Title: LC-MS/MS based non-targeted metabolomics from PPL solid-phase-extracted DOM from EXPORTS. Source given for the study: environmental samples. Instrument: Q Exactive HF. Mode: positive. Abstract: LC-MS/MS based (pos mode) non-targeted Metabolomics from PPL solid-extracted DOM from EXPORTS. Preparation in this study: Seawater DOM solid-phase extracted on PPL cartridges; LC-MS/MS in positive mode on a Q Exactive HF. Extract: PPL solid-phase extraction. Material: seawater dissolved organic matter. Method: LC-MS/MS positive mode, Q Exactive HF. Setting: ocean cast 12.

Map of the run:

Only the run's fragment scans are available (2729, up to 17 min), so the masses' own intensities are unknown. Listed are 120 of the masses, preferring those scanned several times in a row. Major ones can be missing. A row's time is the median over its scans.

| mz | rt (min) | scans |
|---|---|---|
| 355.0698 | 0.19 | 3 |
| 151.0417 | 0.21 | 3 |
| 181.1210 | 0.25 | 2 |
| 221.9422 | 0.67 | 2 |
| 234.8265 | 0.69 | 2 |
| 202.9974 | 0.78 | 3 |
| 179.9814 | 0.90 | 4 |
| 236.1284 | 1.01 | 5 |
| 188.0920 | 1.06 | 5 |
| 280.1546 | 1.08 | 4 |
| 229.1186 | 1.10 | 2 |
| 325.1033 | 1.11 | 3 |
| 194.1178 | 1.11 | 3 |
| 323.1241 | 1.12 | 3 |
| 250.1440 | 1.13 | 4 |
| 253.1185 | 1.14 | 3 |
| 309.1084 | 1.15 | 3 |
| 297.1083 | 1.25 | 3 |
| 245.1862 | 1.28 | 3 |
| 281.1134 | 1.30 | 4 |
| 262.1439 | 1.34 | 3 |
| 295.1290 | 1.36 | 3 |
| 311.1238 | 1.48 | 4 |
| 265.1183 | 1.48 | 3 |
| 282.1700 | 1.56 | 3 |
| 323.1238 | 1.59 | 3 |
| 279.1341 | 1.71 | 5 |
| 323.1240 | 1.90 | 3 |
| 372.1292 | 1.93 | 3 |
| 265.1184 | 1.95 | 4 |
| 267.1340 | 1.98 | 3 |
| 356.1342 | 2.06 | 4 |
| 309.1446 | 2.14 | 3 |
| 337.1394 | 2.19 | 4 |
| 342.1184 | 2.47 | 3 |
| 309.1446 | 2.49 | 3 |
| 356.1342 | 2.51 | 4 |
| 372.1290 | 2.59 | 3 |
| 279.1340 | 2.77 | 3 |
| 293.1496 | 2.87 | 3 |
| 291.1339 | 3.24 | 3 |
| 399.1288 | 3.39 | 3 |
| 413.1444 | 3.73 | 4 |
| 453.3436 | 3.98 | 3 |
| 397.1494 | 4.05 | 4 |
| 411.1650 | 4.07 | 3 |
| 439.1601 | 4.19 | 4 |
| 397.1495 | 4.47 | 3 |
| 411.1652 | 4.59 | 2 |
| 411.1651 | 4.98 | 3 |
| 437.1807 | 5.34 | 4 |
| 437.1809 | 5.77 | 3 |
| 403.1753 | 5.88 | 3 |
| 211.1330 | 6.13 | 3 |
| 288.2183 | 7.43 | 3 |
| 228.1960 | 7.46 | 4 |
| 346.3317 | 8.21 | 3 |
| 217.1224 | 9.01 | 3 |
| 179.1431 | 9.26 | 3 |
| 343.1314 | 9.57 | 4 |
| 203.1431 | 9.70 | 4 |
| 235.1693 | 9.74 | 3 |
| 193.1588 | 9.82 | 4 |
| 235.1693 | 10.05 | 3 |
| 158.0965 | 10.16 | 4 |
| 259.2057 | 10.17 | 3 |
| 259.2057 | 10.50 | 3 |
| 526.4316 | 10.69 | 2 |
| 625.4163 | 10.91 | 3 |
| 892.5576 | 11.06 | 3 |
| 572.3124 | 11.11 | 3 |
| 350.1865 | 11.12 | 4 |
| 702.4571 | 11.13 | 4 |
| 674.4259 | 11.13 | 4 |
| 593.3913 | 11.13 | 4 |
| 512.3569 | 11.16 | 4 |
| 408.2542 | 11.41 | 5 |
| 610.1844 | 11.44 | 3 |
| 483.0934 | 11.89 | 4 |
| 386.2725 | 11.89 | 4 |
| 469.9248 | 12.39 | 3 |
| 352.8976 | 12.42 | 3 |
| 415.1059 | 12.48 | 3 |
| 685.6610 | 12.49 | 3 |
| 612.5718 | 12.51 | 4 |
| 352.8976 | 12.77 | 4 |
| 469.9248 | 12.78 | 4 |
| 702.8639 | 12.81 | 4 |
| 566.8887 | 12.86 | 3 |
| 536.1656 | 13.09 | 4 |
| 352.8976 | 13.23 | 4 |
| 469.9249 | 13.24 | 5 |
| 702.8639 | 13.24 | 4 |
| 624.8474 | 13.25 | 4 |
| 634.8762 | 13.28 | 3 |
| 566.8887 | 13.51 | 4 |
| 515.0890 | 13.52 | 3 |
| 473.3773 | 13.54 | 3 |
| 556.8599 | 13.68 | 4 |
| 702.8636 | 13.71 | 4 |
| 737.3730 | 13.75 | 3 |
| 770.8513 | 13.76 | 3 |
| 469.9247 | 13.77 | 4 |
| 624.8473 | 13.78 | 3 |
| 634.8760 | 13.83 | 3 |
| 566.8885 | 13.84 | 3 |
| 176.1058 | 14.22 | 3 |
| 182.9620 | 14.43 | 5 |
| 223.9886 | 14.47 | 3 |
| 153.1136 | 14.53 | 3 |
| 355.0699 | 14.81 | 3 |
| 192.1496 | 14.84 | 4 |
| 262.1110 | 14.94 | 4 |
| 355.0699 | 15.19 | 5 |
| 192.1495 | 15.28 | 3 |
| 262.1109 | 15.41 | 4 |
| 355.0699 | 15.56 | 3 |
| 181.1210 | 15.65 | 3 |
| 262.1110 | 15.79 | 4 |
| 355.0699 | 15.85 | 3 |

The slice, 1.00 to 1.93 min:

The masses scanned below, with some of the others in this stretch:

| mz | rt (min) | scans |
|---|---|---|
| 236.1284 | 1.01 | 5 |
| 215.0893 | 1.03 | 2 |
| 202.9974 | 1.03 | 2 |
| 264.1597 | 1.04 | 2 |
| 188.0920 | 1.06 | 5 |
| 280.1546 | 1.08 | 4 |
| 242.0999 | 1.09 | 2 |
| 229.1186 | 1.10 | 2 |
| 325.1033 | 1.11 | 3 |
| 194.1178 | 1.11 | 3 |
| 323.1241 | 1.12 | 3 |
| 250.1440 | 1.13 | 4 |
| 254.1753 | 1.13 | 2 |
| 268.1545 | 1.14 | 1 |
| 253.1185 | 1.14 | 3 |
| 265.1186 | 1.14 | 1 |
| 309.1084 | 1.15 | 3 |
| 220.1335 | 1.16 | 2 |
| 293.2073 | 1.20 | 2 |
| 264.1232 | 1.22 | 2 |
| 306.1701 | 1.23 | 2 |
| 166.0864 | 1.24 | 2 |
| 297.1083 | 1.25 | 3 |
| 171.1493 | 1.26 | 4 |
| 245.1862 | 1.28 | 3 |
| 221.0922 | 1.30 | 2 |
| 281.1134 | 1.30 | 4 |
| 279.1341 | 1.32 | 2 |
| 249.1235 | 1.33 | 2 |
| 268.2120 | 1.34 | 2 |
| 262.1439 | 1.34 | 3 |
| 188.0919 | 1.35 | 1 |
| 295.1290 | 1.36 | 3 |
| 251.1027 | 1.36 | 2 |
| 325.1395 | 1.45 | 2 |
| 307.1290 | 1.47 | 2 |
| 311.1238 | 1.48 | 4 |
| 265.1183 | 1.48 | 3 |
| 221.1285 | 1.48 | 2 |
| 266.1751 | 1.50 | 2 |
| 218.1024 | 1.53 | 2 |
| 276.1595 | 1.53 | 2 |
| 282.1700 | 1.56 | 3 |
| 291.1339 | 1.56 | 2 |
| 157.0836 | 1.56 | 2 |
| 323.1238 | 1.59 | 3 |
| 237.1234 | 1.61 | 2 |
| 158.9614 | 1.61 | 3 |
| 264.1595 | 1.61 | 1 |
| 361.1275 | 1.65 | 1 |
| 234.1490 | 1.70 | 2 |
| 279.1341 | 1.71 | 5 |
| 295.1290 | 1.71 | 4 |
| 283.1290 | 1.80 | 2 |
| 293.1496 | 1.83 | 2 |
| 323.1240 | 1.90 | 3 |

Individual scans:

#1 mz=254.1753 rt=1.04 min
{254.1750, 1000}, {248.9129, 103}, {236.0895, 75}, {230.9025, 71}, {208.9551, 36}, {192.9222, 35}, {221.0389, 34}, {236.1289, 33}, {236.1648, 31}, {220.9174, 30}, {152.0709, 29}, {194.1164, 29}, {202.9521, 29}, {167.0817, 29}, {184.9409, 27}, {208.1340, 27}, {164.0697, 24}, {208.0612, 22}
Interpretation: Tentative composition C14H24NO3+. This scan alone may not settle the call.

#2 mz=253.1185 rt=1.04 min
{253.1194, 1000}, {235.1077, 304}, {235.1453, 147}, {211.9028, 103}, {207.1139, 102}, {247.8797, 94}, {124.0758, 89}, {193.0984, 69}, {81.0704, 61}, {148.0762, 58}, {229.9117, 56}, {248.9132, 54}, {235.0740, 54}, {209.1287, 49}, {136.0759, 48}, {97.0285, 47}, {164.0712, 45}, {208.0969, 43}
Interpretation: Tentative composition C12H17N2O4+.
Peak formulas, by exact mass: 253.1194: C12H17N2O4+ precursor | 235.1077: C12H15N2O3+ (H2O lost) | 209.1287: C11H17N2O2+ (CO2 lost) | 208.0969: C11H14NO3+ (CH3NO lost) | 207.1139: C11H15N2O2+ (CH2O2 lost) | 193.0984: C10H13N2O2+ (C2H4O2 lost) | 164.0712: C9H10NO2+ (C3H7NO2 lost) | 148.0762: C9H10NO+ (C3H7NO3 lost) | 136.0759: C8H10NO+ (C4H7NO3 lost) | 124.0758: C7H10NO+ (C5H7NO3 lost) | 97.0285: C5H5O2+ (C7H12N2O2 lost) | 81.0704: C6H9+ (C6H8N2O4 lost)

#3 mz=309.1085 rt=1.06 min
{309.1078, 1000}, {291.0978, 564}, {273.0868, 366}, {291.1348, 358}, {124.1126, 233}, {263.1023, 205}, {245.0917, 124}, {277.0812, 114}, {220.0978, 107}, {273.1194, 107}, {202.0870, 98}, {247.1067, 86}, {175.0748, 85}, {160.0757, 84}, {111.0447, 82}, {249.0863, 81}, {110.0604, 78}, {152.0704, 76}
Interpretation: Ion C14H17N2O6+, likely [M+H]+ of C14H16N2O6; structure open.
Candidates for C14H16N2O6 [M+H]+, with the chance of each: Indicaxanthin, O=C([O-])C1=CC(=CC=[N+]2CCCC2C(=O)O)CC(C(=O)O)N1 0.15 | O=CNC1=C(O)CC2C(=O)C(C(=O)O)C(O)N(C3CC3)C2=C1 0.03 | not listed 0.82
Peak formulas, by exact mass: 309.1078: C14H17N2O6+ precursor | 291.0978: C14H15N2O5+ (H2O lost) | 220.0978: C12H14NO3+ (C2H3NO3 lost) | 202.0870: C12H12NO2+ (C2H5NO4 lost) | 160.0757: C10H10NO+ (C4H7NO5 lost) | 152.0704: C8H10NO2+ (C6H7NO4 lost) | 124.1126: C8H14N+ (C6H3NO6 lost) | 111.0447: C6H7O2+ (C8H10N2O4 lost) | 110.0604: C6H8NO+ (C8H9NO5 lost)

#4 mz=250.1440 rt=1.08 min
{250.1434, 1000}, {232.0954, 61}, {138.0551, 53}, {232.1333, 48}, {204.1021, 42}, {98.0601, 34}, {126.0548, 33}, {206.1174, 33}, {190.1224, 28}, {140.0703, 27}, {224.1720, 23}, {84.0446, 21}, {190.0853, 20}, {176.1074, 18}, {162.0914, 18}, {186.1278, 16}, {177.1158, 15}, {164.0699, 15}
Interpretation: Composition C14H20NO3+; not identified further.
Peak formulas, by exact mass: 250.1434: C14H20NO3+ precursor | 232.1333: C14H18NO2+ (H2O lost) | 206.1174: C12H16NO2+ (C2H4O lost) | 204.1021: C12H14NO2+ (C2H6O lost) | 190.1224: C12H16NO+ (C2H4O2 lost) | 186.1278: C13H16N+ (CH2O2 + H2O lost) | 177.1158: C11H15NO+• | 176.1074: C11H14NO+ (C3H6O2 lost) | 162.0914: C10H12NO+ (C4H8O2 lost) | 140.0703: C7H10NO2+ (C7H10O lost) | 138.0551: C7H8NO2+ (C7H12O lost) | 126.0548: C6H8NO2+ (C8H12O lost) | 98.0601: C5H8NO+ (C9H12O2 lost) | 84.0446: C4H6NO+ (C10H14O2 lost)

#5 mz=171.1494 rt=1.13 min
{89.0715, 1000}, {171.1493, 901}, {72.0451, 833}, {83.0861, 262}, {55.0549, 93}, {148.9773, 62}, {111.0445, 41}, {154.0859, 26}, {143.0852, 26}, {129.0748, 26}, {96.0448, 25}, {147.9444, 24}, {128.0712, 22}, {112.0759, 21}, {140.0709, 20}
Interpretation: Ion C9H19N2O+, likely [M+H]+ of C9H18N2O; structure open.
Candidates for C9H18N2O [M+H]+, with the chance of each: 3-Cyclohexyl-1,1-dimethylurea, CN(C)C(=O)NC1CCCCC1 0.14 | not listed 0.86
Peak formulas, by exact mass: 171.1493: C9H19N2O+ precursor | 89.0715: C3H9N2O+ (C6H10 lost) | 83.0861: C6H11+ (C3H8N2O lost) | 72.0451: C3H6NO+ (C6H13N lost) | 55.0549: C4H7+ (C5H12N2O lost)

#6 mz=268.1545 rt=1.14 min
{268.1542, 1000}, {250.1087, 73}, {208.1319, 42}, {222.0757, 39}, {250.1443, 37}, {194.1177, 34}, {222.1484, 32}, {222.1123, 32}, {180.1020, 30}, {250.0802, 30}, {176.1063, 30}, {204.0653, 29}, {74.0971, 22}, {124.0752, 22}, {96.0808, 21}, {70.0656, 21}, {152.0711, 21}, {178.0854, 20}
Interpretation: Ion C14H22NO4+, likely [M+H]+ of C14H21NO4; structure open.

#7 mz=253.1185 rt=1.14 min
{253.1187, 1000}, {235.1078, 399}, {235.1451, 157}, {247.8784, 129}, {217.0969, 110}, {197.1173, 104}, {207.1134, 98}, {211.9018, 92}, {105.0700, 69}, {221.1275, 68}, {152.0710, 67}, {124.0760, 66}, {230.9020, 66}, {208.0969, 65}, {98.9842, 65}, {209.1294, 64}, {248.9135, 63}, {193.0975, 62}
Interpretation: Tentative composition C12H17N2O4+.
Peak formulas, by exact mass: 253.1187: C12H17N2O4+ precursor | 235.1078: C12H15N2O3+ (H2O lost) | 217.0969: C12H13N2O2+ (2 H2O lost) | 209.1294: C11H17N2O2+ (CO2 lost) | 208.0969: C11H14NO3+ (CH3NO lost) | 207.1134: C11H15N2O2+ (CH2O2 lost) | 197.1173: C11H17O3+ (CN2O lost) | 193.0975: C10H13N2O2+ (C2H4O2 lost) | 152.0710: C8H10NO2+ (C4H7NO2 lost) | 124.0760: C7H10NO+ (C5H7NO3 lost) | 105.0700: C8H9+ (C4H8N2O4 lost)

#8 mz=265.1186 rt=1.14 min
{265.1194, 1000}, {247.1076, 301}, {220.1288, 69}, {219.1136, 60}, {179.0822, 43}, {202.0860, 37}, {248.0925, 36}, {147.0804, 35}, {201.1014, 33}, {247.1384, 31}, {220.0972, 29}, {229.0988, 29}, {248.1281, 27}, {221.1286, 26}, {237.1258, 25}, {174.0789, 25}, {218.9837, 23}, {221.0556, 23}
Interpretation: Ion C13H17N2O4+, likely [M+H]+ of C13H16N2O4; structure open.
Peak formulas, by exact mass: 265.1194: C13H17N2O4+ precursor | 248.0925: C13H14NO4+ (NH3 lost) | 247.1076: C13H15N2O3+ (H2O lost) | 229.0988: C13H13N2O2+ (2 H2O lost) | 221.1286: C12H17N2O2+ (CO2 lost) | 221.0556: C10H9N2O4+ (C3H8 lost) | 220.0972: C12H14NO3+ (CH3NO lost) | 219.1136: C12H15N2O2+ (CH2O2 lost) | 202.0860: C12H12NO2+ (CH5NO2 lost) | 179.0822: C9H11N2O2+ (C4H6O2 lost) | 147.0804: C10H11O+ (C3H6N2O3 lost)

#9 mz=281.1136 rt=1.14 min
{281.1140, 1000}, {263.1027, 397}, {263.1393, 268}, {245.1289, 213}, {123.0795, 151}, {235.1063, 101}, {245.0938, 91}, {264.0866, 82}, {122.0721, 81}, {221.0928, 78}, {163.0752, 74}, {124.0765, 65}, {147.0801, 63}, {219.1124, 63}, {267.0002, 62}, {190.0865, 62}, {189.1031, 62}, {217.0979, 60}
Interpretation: Composition C13H17N2O5+; not identified further. This scan alone may not settle the call.
Peak formulas, by exact mass: 281.1140: C13H17N2O5+ precursor | 264.0866: C13H14NO5+ (NH3 lost) | 263.1027: C13H15N2O4+ (H2O lost) | 245.0938: C13H13N2O3+ (2 H2O lost) | 221.0928: C11H13N2O3+ (C2H4O2 lost) | 217.0979: C12H13N2O2+ (CH2O2 + H2O lost) | 190.0865: C11H12NO2+ (C2H5NO3 lost) | 189.1031: C11H13N2O+ (C2H4O4 lost) | 163.0752: C10H11O2+ (C3H6N2O3 lost) | 147.0801: C10H11O+ (C3H6N2O4 lost) | 124.0765: C7H10NO+ (C6H7NO4 lost) | 122.0721: C8H10O+•

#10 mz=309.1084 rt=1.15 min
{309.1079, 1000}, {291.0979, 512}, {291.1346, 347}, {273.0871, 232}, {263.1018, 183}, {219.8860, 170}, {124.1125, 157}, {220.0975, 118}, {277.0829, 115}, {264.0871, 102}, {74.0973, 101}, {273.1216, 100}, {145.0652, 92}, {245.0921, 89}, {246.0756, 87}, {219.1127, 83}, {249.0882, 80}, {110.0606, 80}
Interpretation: Ion C14H17N2O6+, likely [M+H]+ of C14H16N2O6; structure open.
Candidates for C14H16N2O6 [M+H]+, with the chance of each: Indicaxanthin, O=C([O-])C1=CC(=CC=[N+]2CCCC2C(=O)O)CC(C(=O)O)N1 0.15 | O=CNC1=C(O)CC2C(=O)C(C(=O)O)C(O)N(C3CC3)C2=C1 0.03 | not listed 0.82
Peak formulas, by exact mass: 309.1079: C14H17N2O6+ precursor | 291.0979: C14H15N2O5+ (H2O lost) | 277.0829: C13H13N2O5+ (CH4O lost) | 273.0871: C14H13N2O4+ (2 H2O lost) | 264.0871: C13H14NO5+ (CH3NO lost) | 249.0882: C12H13N2O4+ (C2H4O2 lost) | 245.0921: C13H13N2O3+ (CH2O2 + H2O lost) | 220.0975: C12H14NO3+ (C2H3NO3 lost) | 219.1127: C12H15N2O2+ (C2H2O4 lost) | 145.0652: C10H9O+ (C4H8N2O5 lost) | 124.1125: C8H14N+ (C6H3NO6 lost) | 110.0606: C6H8NO+ (C8H9NO5 lost) | 74.0973: C4H12N+

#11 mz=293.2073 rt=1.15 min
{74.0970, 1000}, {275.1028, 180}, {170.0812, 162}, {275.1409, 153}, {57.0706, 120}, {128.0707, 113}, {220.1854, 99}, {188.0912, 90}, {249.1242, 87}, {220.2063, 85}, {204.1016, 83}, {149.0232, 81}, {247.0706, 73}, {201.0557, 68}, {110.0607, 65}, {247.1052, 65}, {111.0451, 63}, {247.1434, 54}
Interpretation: Tentative composition C13H29N2O5+. This ion alone may not settle the call.
Peak formulas, by exact mass: 128.0707: C6H10NO2+ | 111.0451: C6H7O2+ | 110.0607: C6H8NO+ | 74.0970: C4H12N+ | 57.0706: C4H9+

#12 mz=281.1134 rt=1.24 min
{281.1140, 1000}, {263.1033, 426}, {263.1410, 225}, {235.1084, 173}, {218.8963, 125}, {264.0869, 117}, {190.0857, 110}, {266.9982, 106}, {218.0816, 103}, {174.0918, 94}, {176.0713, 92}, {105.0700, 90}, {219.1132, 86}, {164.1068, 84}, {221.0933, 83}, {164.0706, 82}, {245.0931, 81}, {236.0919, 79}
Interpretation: Composition C13H17N2O5+; not identified further.
Candidates for C13H16N2O5 [M+H]+, with the chance of each: Fumisoquin A, NC1CC(O)C2C(O)c3ccc(O)c(O)c3CN2C1=O 0.06 | NC(Cc1ccc(C(=O)C(N)CC(=O)O)cc1)C(=O)O 0.04 | not listed 0.90
Peak formulas, by exact mass: 281.1140: C13H17N2O5+ precursor | 264.0869: C13H14NO5+ (NH3 lost) | 263.1033: C13H15N2O4+ (H2O lost) | 245.0931: C13H13N2O3+ (2 H2O lost) | 236.0919: C12H14NO4+ (CH3NO lost) | 235.1084: C12H15N2O3+ (CH2O2 lost) | 221.0933: C11H13N2O3+ (C2H4O2 lost) | 219.1132: C12H15N2O2+ (CH2O3 lost) | 218.0816: C12H12NO3+ (CH5NO2 lost) | 176.0713: C10H10NO2+ (C3H7NO3 lost) | 174.0918: C11H12NO+ (C2H5NO4 lost) | 164.1068: C10H14NO+ (C3H3NO4 lost) | 164.0706: C9H10NO2+ (C4H7NO3 lost) | 105.0700: C8H9+ (C5H8N2O5 lost)

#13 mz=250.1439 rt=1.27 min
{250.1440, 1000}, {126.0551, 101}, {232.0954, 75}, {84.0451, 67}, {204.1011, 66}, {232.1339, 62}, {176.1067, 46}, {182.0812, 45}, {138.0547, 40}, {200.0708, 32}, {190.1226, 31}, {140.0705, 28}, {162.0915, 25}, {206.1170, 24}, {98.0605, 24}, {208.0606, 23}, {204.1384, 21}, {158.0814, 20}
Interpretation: Composition C14H20NO3+; not identified further.
Peak formulas, by exact mass: 250.1440: C14H20NO3+ precursor | 232.1339: C14H18NO2+ (H2O lost) | 204.1384: C13H18NO+ (CH2O2 lost) | 190.1226: C12H16NO+ (C2H4O2 lost) | 182.0812: C9H12NO3+ (C5H8 lost) | 176.1067: C11H14NO+ (C3H6O2 lost) | 162.0915: C10H12NO+ (C4H8O2 lost) | 158.0814: C7H12NO3+ (C7H8 lost) | 140.0705: C7H10NO2+ (C7H10O lost) | 138.0547: C7H8NO2+ (C7H12O lost) | 126.0551: C6H8NO2+ (C8H12O lost) | 98.0605: C5H8NO+ (C9H12O2 lost) | 84.0451: C4H6NO+ (C10H14O2 lost)

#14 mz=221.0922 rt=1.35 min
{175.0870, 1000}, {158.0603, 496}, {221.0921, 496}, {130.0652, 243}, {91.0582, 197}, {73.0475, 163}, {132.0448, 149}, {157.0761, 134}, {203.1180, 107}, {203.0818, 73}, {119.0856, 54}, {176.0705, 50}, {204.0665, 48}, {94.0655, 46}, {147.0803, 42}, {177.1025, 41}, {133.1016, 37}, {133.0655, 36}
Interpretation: Composition C11H13N2O3+; not identified further.
Peak formulas, by exact mass: 221.0921: C11H13N2O3+ precursor | 204.0665: C11H10NO3+ (NH3 lost) | 203.0818: C11H11N2O2+ (H2O lost) | 177.1025: C10H13N2O+ (CO2 lost) | 176.0705: C10H10NO2+ (CH3NO lost) | 175.0870: C10H11N2O+ (CH2O2 lost) | 158.0603: C10H8NO+ (CH5NO2 lost) | 157.0761: C10H9N2+ (CH2O2 + H2O lost) | 147.0803: C10H11O+ (CH2N2O2 lost) | 132.0448: C8H6NO+ (C3H7NO2 lost) | 130.0652: C9H8N+ (C2H5NO3 lost) | 119.0856: C9H11+ (C2H2N2O3 lost) | 94.0655: C6H8N+ (C5H5NO3 lost)

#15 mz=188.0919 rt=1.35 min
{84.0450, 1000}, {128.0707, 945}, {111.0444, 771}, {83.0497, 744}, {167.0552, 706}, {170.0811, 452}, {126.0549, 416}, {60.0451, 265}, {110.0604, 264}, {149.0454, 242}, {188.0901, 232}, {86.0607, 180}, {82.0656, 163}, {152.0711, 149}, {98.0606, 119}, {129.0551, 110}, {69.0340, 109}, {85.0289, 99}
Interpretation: Composition C8H14NO4+; not identified further.
Peak formulas, by exact mass: 170.0811: C8H12NO3+ (H2O lost) | 152.0711: C8H10NO2+ (2 H2O lost) | 129.0551: C6H9O3+ (C2H5NO lost) | 128.0707: C6H10NO2+ (C2H4O2 lost) | 126.0549: C6H8NO2+ (C2H6O2 lost) | 111.0444: C6H7O2+ (C2H7NO2 lost) | 110.0604: C6H8NO+ (C2H6O3 lost) | 98.0606: C5H8NO+ (C3H6O3 lost) | 86.0607: C4H8NO+ (C4H6O3 lost) | 85.0289: C4H5O2+ (C4H9NO2 lost) | 84.0450: C4H6NO+ (C4H8O3 lost) | 83.0497: C5H7O+ (C3H7NO3 lost) | 82.0656: C5H8N+ (C3H6O4 lost) | 69.0340: C4H5O+ (C4H9NO3 lost) | 60.0451: C2H6NO+ (C6H8O3 lost)

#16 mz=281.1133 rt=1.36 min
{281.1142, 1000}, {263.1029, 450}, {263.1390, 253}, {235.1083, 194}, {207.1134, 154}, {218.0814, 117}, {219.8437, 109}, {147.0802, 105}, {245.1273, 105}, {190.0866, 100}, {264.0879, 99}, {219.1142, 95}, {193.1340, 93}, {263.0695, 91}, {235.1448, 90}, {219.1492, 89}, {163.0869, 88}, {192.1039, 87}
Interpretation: Composition C13H17N2O5+; not identified further.
Peak formulas, by exact mass: 281.1142: C13H17N2O5+ precursor | 264.0879: C13H14NO5+ (NH3 lost) | 263.1029: C13H15N2O4+ (H2O lost) | 235.1083: C12H15N2O3+ (CH2O2 lost) | 219.1142: C12H15N2O2+ (CH2O3 lost) | 218.0814: C12H12NO3+ (CH5NO2 lost) | 207.1134: C11H15N2O2+ (C2H2O3 lost) | 193.1340: C11H17N2O+ (C2O4 lost) | 190.0866: C11H12NO2+ (C2H5NO3 lost) | 163.0869: C9H11N2O+ (C4H6O4 lost) | 147.0802: C10H11O+ (C3H6N2O4 lost)

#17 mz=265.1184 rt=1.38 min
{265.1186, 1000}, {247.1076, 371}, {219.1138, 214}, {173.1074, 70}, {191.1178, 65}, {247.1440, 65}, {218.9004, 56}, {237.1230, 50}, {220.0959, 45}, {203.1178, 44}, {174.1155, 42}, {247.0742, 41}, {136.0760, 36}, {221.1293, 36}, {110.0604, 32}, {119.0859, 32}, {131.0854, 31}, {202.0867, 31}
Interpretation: Composition C13H17N2O4+; not identified further.
Peak formulas, by exact mass: 265.1186: C13H17N2O4+ precursor | 247.1076: C13H15N2O3+ (H2O lost) | 221.1293: C12H17N2O2+ (CO2 lost) | 219.1138: C12H15N2O2+ (CH2O2 lost) | 203.1178: C12H15N2O+ (CH2O3 lost) | 202.0867: C12H12NO2+ (CH5NO2 lost) | 191.1178: C11H15N2O+ (C2H2O3 lost) | 174.1155: C11H14N2+• | 173.1074: C11H13N2+ (C2H4O4 lost) | 136.0760: C8H10NO+ (C5H7NO3 lost) | 131.0854: C10H11+ (C3H6N2O4 lost) | 119.0859: C9H11+ (C4H6N2O4 lost) | 110.0604: C6H8NO+ (C7H9NO3 lost)

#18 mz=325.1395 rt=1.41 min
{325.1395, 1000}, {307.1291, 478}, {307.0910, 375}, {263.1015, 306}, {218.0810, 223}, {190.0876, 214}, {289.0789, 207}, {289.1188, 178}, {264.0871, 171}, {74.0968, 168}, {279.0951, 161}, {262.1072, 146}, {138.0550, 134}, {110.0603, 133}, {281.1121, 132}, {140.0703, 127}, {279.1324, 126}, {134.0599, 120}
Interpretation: Composition C15H21N2O6+; not identified further.
Peak formulas, by exact mass: 325.1395: C15H21N2O6+ precursor | 307.1291: C15H19N2O5+ (H2O lost) | 289.1188: C15H17N2O4+ (2 H2O lost) | 264.0871: C13H14NO5+ (C2H7NO lost) | 218.0810: C12H12NO3+ (C3H9NO3 lost) | 190.0876: C11H12NO2+ (C4H9NO4 lost) | 140.0703: C7H10NO2+ (C8H11NO4 lost) | 138.0550: C7H8NO2+ (C8H13NO4 lost) | 134.0599: C8H8NO+ (C7H13NO5 lost) | 110.0603: C6H8NO+ | 74.0968: C4H12N+

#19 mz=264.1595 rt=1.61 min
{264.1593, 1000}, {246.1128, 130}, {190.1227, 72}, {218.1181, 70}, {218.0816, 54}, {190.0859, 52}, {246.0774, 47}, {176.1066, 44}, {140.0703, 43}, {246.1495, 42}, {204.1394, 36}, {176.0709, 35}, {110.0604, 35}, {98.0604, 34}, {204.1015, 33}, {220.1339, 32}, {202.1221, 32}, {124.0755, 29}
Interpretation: Ion C15H22NO3+, likely [M+H]+ of C15H21NO3; structure open.
Peak formulas, by exact mass: 264.1593: C15H22NO3+ precursor | 246.1495: C15H20NO2+ (H2O lost) | 220.1339: C13H18NO2+ (C2H4O lost) | 218.1181: C13H16NO2+ (C2H6O lost) | 204.1394: C13H18NO+ (C2H4O2 lost) | 190.1227: C12H16NO+ (C3H6O2 lost) | 176.1066: C11H14NO+ (C4H8O2 lost) | 176.0709: C10H10NO2+ (C5H12O lost) | 140.0703: C7H10NO2+ (C8H12O lost) | 124.0755: C7H10NO+ (C8H12O2 lost) | 110.0604: C6H8NO+ (C9H14O2 lost) | 98.0604: C5H8NO+ (C10H14O2 lost)

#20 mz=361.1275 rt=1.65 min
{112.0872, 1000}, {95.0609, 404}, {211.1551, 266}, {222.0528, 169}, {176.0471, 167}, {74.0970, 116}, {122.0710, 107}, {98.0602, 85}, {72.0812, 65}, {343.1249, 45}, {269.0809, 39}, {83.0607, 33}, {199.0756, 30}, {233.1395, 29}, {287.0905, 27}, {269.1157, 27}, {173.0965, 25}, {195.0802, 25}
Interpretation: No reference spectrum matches. No confident formula. Low-mass fragments fit 112.0872 C5H10N3+, 98.0602 C5H8NO+, 95.0609 C5H7N2+, 74.0970 C4H12N+, 72.0812 C4H10N+.

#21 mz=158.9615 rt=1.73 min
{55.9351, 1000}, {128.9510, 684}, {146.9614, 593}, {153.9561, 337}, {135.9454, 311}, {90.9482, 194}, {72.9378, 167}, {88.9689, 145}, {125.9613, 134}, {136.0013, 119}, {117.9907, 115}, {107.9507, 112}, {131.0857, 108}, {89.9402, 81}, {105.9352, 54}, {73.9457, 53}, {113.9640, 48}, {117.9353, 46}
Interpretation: Reads as salt cluster ion.

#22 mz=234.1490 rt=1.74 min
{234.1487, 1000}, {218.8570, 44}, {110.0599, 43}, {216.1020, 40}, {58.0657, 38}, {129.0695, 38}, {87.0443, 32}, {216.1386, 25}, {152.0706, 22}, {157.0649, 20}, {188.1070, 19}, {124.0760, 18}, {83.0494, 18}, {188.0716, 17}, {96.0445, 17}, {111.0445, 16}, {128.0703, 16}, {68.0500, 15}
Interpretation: Composition C14H20NO2+; not identified further. This scan alone may not settle the call.
Peak formulas, by exact mass: 234.1487: C14H20NO2+ precursor | 216.1386: C14H18NO+ (H2O lost) | 188.1070: C12H14NO+ (C2H6O lost) | 157.0649: C11H9O+ | 152.0706: C8H10NO2+ (C6H10 lost) | 129.0695: C10H9+ (C4H11NO2 lost) | 128.0703: C6H10NO2+ (C8H10 lost) | 124.0760: C7H10NO+ (C7H10O lost) | 111.0445: C6H7O2+ (C8H13N lost) | 110.0599: C6H8NO+ (C8H12O lost) | 96.0445: C5H6NO+ (C9H14O lost) | 87.0443: C4H7O2+ (C10H13N lost) | 83.0494: C5H7O+ (C9H13NO lost) | 68.0500: C4H6N+ (C10H14O2 lost) | 58.0657: C3H8N+ (C11H12O2 lost)

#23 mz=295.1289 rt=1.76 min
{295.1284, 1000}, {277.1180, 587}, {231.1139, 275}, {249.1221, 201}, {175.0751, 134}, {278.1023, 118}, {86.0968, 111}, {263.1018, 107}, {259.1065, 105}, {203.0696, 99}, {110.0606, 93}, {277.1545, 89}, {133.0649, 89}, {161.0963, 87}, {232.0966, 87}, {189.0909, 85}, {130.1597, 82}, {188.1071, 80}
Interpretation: Composition C14H19N2O5+; not identified further.
Peak formulas, by exact mass: 295.1284: C14H19N2O5+ precursor | 278.1023: C14H16NO5+ (NH3 lost) | 231.1139: C13H15N2O2+ (CH2O2 + H2O lost) | 189.0909: C12H13O2+ (C2H6N2O3 lost) | 188.1071: C12H14NO+ (C2H5NO4 lost) | 175.0751: C11H11O2+ (C3H8N2O3 lost) | 161.0963: C11H13O+ (C3H6N2O4 lost) | 133.0649: C9H9O+ (C5H10N2O4 lost) | 110.0606: C6H8NO+ (C8H11NO4 lost) | 86.0968: C5H12N+

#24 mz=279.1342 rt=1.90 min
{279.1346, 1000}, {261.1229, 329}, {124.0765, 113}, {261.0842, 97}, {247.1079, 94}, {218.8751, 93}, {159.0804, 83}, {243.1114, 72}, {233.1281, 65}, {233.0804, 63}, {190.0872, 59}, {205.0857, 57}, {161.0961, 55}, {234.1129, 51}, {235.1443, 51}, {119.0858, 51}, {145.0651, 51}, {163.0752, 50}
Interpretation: Composition C14H19N2O4+; not identified further.
Peak formulas, by exact mass: 279.1346: C14H19N2O4+ precursor | 247.1079: C13H15N2O3+ (CH4O lost) | 235.1443: C13H19N2O2+ (CO2 lost) | 234.1129: C13H16NO3+ (CH3NO lost) | 205.0857: C12H13O3+ (C2H6N2O lost) | 190.0872: C11H12NO2+ (C3H7NO2 lost) | 163.0752: C10H11O2+ (C4H8N2O2 lost) | 161.0961: C11H13O+ (C3H6N2O3 lost) | 159.0804: C11H11O+ (C3H8N2O3 lost) | 145.0651: C10H9O+ (C4H10N2O3 lost) | 124.0765: C7H10NO+ (C7H9NO3 lost) | 119.0858: C9H11+ (C5H8N2O4 lost)

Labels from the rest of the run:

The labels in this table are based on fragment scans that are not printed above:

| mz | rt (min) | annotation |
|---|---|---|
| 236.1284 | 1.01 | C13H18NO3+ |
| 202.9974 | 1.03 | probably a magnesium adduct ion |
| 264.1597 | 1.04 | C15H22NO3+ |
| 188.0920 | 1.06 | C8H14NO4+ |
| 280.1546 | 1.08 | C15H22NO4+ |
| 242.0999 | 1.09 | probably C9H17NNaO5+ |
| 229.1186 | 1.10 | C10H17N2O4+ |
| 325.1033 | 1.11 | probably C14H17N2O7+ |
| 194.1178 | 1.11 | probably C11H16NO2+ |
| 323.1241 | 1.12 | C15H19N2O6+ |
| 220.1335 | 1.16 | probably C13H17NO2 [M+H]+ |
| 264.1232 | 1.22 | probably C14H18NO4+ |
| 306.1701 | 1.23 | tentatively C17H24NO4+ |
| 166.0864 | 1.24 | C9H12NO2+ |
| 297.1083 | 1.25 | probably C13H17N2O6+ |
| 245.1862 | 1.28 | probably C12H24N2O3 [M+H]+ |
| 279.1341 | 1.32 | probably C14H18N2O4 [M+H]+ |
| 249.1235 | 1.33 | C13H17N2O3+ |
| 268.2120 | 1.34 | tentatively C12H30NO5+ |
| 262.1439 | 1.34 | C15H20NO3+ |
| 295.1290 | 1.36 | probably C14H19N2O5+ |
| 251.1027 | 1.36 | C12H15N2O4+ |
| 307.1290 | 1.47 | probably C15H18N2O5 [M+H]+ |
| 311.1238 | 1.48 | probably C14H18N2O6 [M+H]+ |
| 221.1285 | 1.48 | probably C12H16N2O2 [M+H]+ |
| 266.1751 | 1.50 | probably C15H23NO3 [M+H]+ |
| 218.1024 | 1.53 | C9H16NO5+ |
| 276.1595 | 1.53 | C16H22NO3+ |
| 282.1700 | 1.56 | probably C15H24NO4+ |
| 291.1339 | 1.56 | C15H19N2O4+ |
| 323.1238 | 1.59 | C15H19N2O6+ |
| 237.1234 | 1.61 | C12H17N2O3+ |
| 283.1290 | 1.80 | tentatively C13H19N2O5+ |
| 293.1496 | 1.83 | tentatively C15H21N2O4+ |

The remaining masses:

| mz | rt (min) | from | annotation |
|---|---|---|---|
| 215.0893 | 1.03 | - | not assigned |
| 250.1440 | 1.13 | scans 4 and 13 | C14H20NO3+ |
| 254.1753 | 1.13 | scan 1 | tentatively C14H24NO3+ |
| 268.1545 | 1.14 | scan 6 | probably C14H21NO4 [M+H]+ |
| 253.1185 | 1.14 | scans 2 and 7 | tentatively C12H17N2O4+ |
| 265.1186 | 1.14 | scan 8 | probably C13H16N2O4 [M+H]+ |
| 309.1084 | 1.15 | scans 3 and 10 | probably C14H16N2O6 [M+H]+ |
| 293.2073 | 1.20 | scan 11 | tentatively C13H29N2O5+ |
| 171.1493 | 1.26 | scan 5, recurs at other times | probably C9H18N2O [M+H]+ (perhaps background, or a peak's tail) |
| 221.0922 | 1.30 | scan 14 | C11H13N2O3+ |
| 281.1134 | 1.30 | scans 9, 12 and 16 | probably C13H17N2O5+ |
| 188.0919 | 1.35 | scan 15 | C8H14NO4+ |
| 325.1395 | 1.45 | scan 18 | C15H21N2O6+ |
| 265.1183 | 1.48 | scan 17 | C13H17N2O4+ |
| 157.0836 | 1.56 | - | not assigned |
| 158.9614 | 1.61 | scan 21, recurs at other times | probably a salt cluster ion (perhaps background, or a peak's tail) |
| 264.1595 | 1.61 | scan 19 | probably C15H21NO3 [M+H]+ |
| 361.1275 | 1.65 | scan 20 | not assigned |
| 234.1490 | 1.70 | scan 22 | probably C14H20NO2+ |
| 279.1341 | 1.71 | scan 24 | C14H19N2O4+ |
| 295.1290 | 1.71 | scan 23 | C14H19N2O5+ |
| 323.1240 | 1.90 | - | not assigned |